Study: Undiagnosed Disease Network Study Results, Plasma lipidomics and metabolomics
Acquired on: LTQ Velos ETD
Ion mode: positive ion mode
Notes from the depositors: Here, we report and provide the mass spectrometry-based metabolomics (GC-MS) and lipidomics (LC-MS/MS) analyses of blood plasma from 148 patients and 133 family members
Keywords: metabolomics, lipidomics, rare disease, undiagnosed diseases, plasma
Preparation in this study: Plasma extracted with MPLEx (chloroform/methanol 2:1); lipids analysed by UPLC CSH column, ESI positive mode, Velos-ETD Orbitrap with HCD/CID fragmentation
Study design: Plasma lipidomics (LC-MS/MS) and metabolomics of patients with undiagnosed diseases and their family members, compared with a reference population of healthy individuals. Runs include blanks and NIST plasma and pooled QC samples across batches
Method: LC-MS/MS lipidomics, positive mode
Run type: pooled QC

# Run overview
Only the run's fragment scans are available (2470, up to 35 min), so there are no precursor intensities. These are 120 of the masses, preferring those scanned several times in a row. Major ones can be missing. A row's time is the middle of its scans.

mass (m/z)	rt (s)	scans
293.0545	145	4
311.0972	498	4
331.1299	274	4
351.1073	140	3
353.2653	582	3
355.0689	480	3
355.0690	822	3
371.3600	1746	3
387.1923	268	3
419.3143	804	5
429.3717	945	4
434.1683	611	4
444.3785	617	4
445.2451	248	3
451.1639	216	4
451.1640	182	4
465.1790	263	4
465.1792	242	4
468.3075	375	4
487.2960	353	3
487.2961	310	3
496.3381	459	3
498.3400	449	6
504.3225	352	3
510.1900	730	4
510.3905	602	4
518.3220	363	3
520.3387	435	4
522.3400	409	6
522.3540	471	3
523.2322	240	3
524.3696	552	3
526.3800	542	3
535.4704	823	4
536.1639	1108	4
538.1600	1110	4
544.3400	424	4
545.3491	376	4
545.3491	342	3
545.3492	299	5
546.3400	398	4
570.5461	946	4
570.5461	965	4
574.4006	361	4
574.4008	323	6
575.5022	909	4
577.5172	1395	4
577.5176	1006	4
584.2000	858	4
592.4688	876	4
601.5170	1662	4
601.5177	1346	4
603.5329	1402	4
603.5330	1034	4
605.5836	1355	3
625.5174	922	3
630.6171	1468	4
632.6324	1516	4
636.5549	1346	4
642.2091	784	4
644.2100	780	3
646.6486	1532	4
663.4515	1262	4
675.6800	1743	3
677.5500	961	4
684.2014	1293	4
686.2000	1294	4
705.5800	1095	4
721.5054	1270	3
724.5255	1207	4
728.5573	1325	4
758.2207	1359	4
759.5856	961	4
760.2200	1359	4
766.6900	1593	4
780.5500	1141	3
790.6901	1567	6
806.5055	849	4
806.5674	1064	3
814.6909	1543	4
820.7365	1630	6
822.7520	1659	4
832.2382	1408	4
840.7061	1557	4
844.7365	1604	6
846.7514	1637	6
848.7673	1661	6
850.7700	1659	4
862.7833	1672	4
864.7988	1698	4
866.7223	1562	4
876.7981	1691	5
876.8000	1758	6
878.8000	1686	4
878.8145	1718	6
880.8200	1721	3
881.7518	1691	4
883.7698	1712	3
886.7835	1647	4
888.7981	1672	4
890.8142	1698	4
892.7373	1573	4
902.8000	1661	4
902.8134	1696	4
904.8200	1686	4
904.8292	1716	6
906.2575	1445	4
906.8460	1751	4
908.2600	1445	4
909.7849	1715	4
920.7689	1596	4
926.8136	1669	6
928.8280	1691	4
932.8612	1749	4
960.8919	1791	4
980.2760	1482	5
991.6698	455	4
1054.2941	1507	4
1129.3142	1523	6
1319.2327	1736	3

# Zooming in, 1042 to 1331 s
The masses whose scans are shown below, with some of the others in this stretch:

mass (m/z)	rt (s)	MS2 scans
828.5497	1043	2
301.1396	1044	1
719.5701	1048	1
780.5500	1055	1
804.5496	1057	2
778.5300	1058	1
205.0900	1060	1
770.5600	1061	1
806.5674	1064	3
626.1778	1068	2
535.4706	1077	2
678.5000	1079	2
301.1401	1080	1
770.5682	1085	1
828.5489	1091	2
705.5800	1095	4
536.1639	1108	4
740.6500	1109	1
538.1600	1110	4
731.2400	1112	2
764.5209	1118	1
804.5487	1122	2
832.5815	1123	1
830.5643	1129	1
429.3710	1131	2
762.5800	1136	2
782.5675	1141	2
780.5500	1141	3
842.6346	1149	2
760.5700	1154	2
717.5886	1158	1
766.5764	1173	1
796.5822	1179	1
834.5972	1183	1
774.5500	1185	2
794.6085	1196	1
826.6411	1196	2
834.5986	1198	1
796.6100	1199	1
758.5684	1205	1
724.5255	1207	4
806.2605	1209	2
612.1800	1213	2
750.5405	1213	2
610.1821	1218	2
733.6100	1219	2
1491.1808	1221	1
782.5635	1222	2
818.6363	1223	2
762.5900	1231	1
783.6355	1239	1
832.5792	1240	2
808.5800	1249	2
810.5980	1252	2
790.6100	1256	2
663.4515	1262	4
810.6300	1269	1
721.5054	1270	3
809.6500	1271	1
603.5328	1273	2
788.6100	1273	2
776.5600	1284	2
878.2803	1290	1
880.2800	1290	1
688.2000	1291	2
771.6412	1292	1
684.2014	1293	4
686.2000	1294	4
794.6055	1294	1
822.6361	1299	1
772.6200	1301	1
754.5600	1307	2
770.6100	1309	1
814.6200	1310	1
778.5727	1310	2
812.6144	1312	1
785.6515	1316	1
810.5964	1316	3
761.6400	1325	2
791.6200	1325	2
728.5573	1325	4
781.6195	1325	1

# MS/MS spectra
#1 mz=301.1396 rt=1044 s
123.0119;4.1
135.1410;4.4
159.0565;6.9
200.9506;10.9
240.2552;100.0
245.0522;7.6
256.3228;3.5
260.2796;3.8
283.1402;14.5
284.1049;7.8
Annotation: Best ion formula, uncertain: C16H22NaO4+. Another ion of the same compound would help confirm this.

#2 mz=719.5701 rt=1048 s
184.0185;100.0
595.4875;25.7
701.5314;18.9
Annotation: Best ion formula, uncertain: C39H80N2O7P+. This scan alone may not settle the call.

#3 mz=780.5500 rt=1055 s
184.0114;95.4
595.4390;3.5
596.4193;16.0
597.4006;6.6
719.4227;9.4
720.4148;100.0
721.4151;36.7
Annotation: The ion is C44H79NO8P+. This scan alone may not settle the call. Much of the strong signal is not assigned to this ion.

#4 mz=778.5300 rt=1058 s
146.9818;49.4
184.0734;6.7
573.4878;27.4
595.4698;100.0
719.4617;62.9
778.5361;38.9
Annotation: Best ion formula, uncertain: C42H78NNaO8P+. (p = 0.51). Class: Glycerophospholipids.
Annotated peaks: 146.9818 C2H5NaO4P+; 573.4878 C37H65O4+; 719.4617 C39H69NaO8P+ (loss of C3H9N); 778.5361 precursor

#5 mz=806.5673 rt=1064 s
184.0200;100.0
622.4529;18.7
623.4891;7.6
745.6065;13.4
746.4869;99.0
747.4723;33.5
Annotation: Best ion formula, uncertain: C46H81NO8P+.

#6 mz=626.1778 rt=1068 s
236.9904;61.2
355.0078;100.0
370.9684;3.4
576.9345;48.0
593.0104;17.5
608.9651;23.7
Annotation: Reads as siloxane background ion. This scan alone may not settle the call. (p = 0.93)

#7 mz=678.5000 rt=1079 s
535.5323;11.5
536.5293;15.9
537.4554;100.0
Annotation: Best ion formula, uncertain: C44H69ClNO2+. This scan alone may not settle the call. (p = 0.70).
Annotated peaks: 537.4554 C36H59NO2+•

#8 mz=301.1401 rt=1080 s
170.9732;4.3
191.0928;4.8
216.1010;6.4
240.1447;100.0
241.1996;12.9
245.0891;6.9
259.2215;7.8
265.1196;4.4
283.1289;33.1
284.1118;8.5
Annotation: Best ion formula, uncertain: C16H22NaO4+. This scan alone may not settle the call.

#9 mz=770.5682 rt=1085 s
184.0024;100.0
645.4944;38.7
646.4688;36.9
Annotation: Best ion formula, uncertain: C43H81NO8P+. (p = 0.78) Class: Glycerophospholipids.

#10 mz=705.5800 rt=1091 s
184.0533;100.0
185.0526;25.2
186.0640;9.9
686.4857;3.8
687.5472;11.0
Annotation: Best ion formula, uncertain: C40H82O7P+. This scan alone may not settle the call.

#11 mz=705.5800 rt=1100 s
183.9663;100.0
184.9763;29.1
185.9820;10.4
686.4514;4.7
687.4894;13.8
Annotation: Best ion formula, uncertain: C40H82O7P+. This scan alone may not settle the call. Much of the strong signal is not assigned to this ion.

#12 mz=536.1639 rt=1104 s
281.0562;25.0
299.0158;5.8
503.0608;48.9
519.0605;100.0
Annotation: Reads as siloxane background ion. This scan alone may not settle the call. (p = 0.93)

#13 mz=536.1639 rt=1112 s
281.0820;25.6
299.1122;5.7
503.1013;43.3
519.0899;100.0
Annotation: Reads as siloxane background ion. This scan alone may not settle the call. (p = 0.93)

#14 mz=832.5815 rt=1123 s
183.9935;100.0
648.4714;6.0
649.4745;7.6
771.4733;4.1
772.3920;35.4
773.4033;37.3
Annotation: The ion is C48H83NO8P+. This scan alone may not settle the call.

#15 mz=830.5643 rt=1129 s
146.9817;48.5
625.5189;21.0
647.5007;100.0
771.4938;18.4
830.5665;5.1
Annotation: Likely formula C46H82NO8P ([M+Na]+, ion C46H82NNaO8P+). (p = 0.78). Class: Glycerophospholipids.
Annotated peaks: 146.9817 C2H5NaO4P+; 625.5189 C41H69O4+; 771.4938 C43H73NaO8P+ (loss of C3H9N); 830.5665 precursor

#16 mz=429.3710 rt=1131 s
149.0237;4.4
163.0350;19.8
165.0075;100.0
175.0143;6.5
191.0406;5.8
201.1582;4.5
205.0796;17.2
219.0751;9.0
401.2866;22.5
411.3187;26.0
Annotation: The ion is C29H49O2+. This scan alone may not settle the call. Much of the strong signal is not assigned to this ion.

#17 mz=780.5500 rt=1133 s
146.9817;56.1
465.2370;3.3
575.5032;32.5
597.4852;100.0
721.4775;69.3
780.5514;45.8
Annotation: Likely formula C42H80NO8P ([M+Na]+, ion C42H80NNaO8P+). (p = 0.83). Class: Glycerophospholipids.
Annotated peaks: 146.9817 C2H5NaO4P+; 575.5032 C37H67O4+; 721.4775 C39H71NaO8P+ (loss of C3H9N); 780.5514 precursor

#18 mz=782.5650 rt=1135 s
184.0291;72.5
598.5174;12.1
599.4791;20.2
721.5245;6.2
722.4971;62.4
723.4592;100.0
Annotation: Best ion formula, uncertain: C44H81NO8P+. Much of the strong signal is not assigned to this ion.

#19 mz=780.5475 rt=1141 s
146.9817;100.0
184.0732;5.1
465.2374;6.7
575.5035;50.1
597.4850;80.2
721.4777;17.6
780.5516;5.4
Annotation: Likely formula C42H80NO8P ([M+Na]+, ion C42H80NNaO8P+). (p = 0.83). Class: Glycerophospholipids.
Annotated peaks: 146.9817 C2H5NaO4P+; 465.2374 C23H39NaO6P+; 575.5035 C37H67O4+; 721.4777 C39H71NaO8P+ (loss of C3H9N); 780.5516 precursor

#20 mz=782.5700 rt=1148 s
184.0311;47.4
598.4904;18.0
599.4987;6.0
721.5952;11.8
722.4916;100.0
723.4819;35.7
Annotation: Best ion formula, uncertain: C44H81NO8P+. This scan alone may not settle the call.

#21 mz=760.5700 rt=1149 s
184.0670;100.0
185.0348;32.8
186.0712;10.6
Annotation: Best ion formula, uncertain: C45H78NO8+. This scan alone may not settle the call. Much of the strong signal is not assigned to this ion.

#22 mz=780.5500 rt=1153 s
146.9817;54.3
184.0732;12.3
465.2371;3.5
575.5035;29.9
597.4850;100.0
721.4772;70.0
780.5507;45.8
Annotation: Likely formula C42H80NO8P ([M+Na]+, ion C42H80NNaO8P+). (p = 0.83). Class: Glycerophospholipids.
Annotated peaks: 146.9817 C2H5NaO4P+; 575.5035 C37H67O4+; 721.4772 C39H71NaO8P+ (loss of C3H9N); 780.5507 precursor

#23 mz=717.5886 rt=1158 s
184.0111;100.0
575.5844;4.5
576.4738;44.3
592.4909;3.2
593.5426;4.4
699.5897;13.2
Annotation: Best ion formula, uncertain: C40H82N2O6P+.

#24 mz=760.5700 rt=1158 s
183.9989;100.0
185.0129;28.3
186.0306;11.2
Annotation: Best ion formula, uncertain: C45H78NO8+. This scan alone may not settle the call.

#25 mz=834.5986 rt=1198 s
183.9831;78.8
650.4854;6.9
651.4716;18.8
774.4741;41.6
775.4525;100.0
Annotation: Best ion formula, uncertain: C48H85NO8P+. This scan alone may not settle the call. Much of the strong signal is not assigned to this ion.

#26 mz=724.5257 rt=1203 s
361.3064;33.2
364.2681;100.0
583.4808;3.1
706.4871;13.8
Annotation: Best ion formula, uncertain: C41H75NO7P+. This scan alone may not settle the call.

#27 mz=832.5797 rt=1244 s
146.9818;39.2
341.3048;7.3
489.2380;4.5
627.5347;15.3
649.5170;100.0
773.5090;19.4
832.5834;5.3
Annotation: A weak lead: PC 38:4, C46H84NO8P, [M+Na]+. (p = 0.50).
Annotated peaks: 146.9818 C2H5NaO4P+; 341.3048 C21H41O3+; 489.2380 C25H39NaO6P+; 627.5347 C41H71O4+; 773.5090 C43H75NaO8P+ (loss of C3H9N); 832.5834 precursor

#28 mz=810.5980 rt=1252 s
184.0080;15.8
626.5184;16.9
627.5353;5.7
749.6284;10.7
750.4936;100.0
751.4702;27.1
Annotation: Best ion formula, uncertain: C46H85NO8P+. This scan alone may not settle the call. Much of the strong signal is not assigned to this ion.

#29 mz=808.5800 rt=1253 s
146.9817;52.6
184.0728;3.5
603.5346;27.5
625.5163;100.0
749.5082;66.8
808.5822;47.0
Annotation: Best ion formula, uncertain: C44H84NNaO8P+. (p = 0.64). Class: Glycerophospholipids.
Annotated peaks: 146.9817 C2H5NaO4P+; 603.5346 C39H71O4+; 749.5082 C41H75NaO8P+ (loss of C3H9N); 808.5822 precursor

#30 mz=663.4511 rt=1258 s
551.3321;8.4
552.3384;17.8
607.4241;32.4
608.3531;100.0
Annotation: The ion is C42H64O4P+. This scan alone may not settle the call. Much of the strong signal is not assigned to this ion.

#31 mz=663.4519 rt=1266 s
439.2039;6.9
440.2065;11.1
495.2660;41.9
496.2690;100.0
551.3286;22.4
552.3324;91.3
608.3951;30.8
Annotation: [M+H]+ of C42H63O4P, probably Tris(2,4-di-tert-butylphenyl)phosphate, CC(C)(C)c1ccc(OP(=O)(Oc2ccc(C(C)(C)C)cc2C(C)(C)C)Oc2ccc(C(C)(C)C)cc2C(C)(C)C)c(C(C)(C)C)c1.

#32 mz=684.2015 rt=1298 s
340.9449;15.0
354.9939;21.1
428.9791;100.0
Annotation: Reads as siloxane background ion. This scan alone may not settle the call. (p = 0.93)

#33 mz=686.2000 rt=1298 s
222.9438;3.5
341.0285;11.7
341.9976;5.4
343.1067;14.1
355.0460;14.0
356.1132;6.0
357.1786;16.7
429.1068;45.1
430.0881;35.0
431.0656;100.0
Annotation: Reads as siloxane background ion. This scan alone may not settle the call. (p = 0.93)

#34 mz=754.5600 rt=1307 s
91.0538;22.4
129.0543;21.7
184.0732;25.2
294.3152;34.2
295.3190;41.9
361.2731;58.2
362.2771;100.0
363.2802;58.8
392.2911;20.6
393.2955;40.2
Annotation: Small ions: 129.0543 C6H9O3+, 91.0538 C7H7+. Commonly read as 91.0538 (benzyl or tropylium), though other structures fit. No confident formula. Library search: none.

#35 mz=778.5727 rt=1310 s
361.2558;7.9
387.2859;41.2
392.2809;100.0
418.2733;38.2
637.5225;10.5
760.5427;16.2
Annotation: Best ion formula, uncertain: C45H81NO7P+. This scan alone may not settle the call.

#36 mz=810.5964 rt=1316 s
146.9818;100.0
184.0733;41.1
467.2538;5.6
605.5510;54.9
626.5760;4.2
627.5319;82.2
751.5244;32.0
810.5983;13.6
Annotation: The ion is C44H86NNaO8P+. This scan alone may not settle the call. (p = 0.93).
Annotated peaks: 146.9818 C2H5NaO4P+; 467.2538 C23H41NaO6P+; 605.5510 C39H73O4+; 751.5244 C41H77NaO8P+ (loss of C3H9N); 810.5983 precursor

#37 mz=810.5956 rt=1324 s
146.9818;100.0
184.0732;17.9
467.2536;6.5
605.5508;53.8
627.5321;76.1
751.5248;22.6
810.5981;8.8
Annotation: The ion is C44H86NNaO8P+. This scan alone may not settle the call. (p = 0.92).
Annotated peaks: 146.9818 C2H5NaO4P+; 467.2536 C23H41NaO6P+; 605.5508 C39H73O4+; 751.5248 C41H77NaO8P+ (loss of C3H9N); 810.5981 precursor

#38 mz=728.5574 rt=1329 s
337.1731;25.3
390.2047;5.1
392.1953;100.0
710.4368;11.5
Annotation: Best ion formula, uncertain: C41H79NO7P+. (p = 0.84) Class: Glycerophospholipids. This scan alone may not settle the call.

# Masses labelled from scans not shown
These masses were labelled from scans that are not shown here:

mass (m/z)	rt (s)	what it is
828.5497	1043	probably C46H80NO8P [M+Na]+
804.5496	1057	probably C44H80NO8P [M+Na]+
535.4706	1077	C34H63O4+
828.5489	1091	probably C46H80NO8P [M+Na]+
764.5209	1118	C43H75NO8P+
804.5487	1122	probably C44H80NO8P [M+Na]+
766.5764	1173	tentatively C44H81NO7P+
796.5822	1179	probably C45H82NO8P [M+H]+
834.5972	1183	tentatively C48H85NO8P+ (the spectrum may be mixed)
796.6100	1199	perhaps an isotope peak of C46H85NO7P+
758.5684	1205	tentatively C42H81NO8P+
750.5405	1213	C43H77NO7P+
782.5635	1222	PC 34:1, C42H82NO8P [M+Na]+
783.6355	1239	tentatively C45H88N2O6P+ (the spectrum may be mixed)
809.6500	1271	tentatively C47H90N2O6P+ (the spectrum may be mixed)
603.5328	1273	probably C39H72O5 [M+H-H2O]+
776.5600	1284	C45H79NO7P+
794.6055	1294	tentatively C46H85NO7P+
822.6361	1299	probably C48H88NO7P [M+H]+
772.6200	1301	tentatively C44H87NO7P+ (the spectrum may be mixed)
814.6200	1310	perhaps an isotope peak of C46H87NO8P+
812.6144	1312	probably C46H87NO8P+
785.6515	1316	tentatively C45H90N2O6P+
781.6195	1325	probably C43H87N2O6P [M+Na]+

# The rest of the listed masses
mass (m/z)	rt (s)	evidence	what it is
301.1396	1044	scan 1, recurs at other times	tentatively C16H22NaO4+ (perhaps background, or a peak's tail)
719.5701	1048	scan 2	tentatively C39H80N2O7P+
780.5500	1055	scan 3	probably C44H79NO8P+ (the spectrum may be mixed)
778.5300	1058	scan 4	tentatively C42H78NNaO8P+
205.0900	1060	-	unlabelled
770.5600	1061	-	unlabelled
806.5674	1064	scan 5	tentatively C46H81NO8P+
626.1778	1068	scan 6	probably a siloxane background ion
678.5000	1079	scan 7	tentatively C44H69ClNO2+
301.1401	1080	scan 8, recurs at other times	tentatively C16H22NaO4+ (perhaps background, or a peak's tail)
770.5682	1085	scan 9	tentatively C43H81NO8P+
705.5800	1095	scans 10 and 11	tentatively C40H82O7P+
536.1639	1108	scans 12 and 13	probably a siloxane background ion
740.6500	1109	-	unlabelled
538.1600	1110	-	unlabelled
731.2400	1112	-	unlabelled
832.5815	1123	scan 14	probably C48H83NO8P+
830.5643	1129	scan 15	probably C46H82NO8P [M+Na]+
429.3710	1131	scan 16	probably C29H49O2+ (the spectrum may be mixed)
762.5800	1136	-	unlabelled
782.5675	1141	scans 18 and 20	tentatively C44H81NO8P+ (the spectrum may be mixed)
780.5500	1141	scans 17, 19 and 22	probably C42H80NO8P [M+Na]+
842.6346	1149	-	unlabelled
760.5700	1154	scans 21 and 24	tentatively C45H78NO8+ (the spectrum may be mixed)
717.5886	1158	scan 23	tentatively C40H82N2O6P+
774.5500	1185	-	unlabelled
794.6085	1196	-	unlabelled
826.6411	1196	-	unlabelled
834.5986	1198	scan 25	tentatively C48H85NO8P+ (the spectrum may be mixed)
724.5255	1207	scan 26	tentatively C41H75NO7P+
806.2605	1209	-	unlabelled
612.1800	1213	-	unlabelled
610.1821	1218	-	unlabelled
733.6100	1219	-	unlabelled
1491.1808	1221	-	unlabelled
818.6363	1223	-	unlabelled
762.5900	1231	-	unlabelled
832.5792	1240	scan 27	tentatively PC 38:4, C46H84NO8P [M+Na]+
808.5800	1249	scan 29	tentatively C44H84NNaO8P+
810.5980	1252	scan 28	tentatively C46H85NO8P+ (the spectrum may be mixed)
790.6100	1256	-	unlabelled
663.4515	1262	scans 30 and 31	likely Tris(2,4-di-tert-butylphenyl)phosphate, C42H63O4P [M+H]+, usually a lab contaminant
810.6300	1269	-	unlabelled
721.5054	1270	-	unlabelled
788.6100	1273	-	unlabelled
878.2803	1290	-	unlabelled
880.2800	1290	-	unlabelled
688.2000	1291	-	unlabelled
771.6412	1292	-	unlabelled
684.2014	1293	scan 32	probably a siloxane background ion
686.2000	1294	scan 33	probably a siloxane background ion
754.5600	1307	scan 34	unlabelled
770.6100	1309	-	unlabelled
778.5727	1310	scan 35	tentatively C45H81NO7P+
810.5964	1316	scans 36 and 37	probably C44H86NNaO8P+
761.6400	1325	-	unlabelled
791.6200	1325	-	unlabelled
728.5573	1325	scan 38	tentatively C41H79NO7P+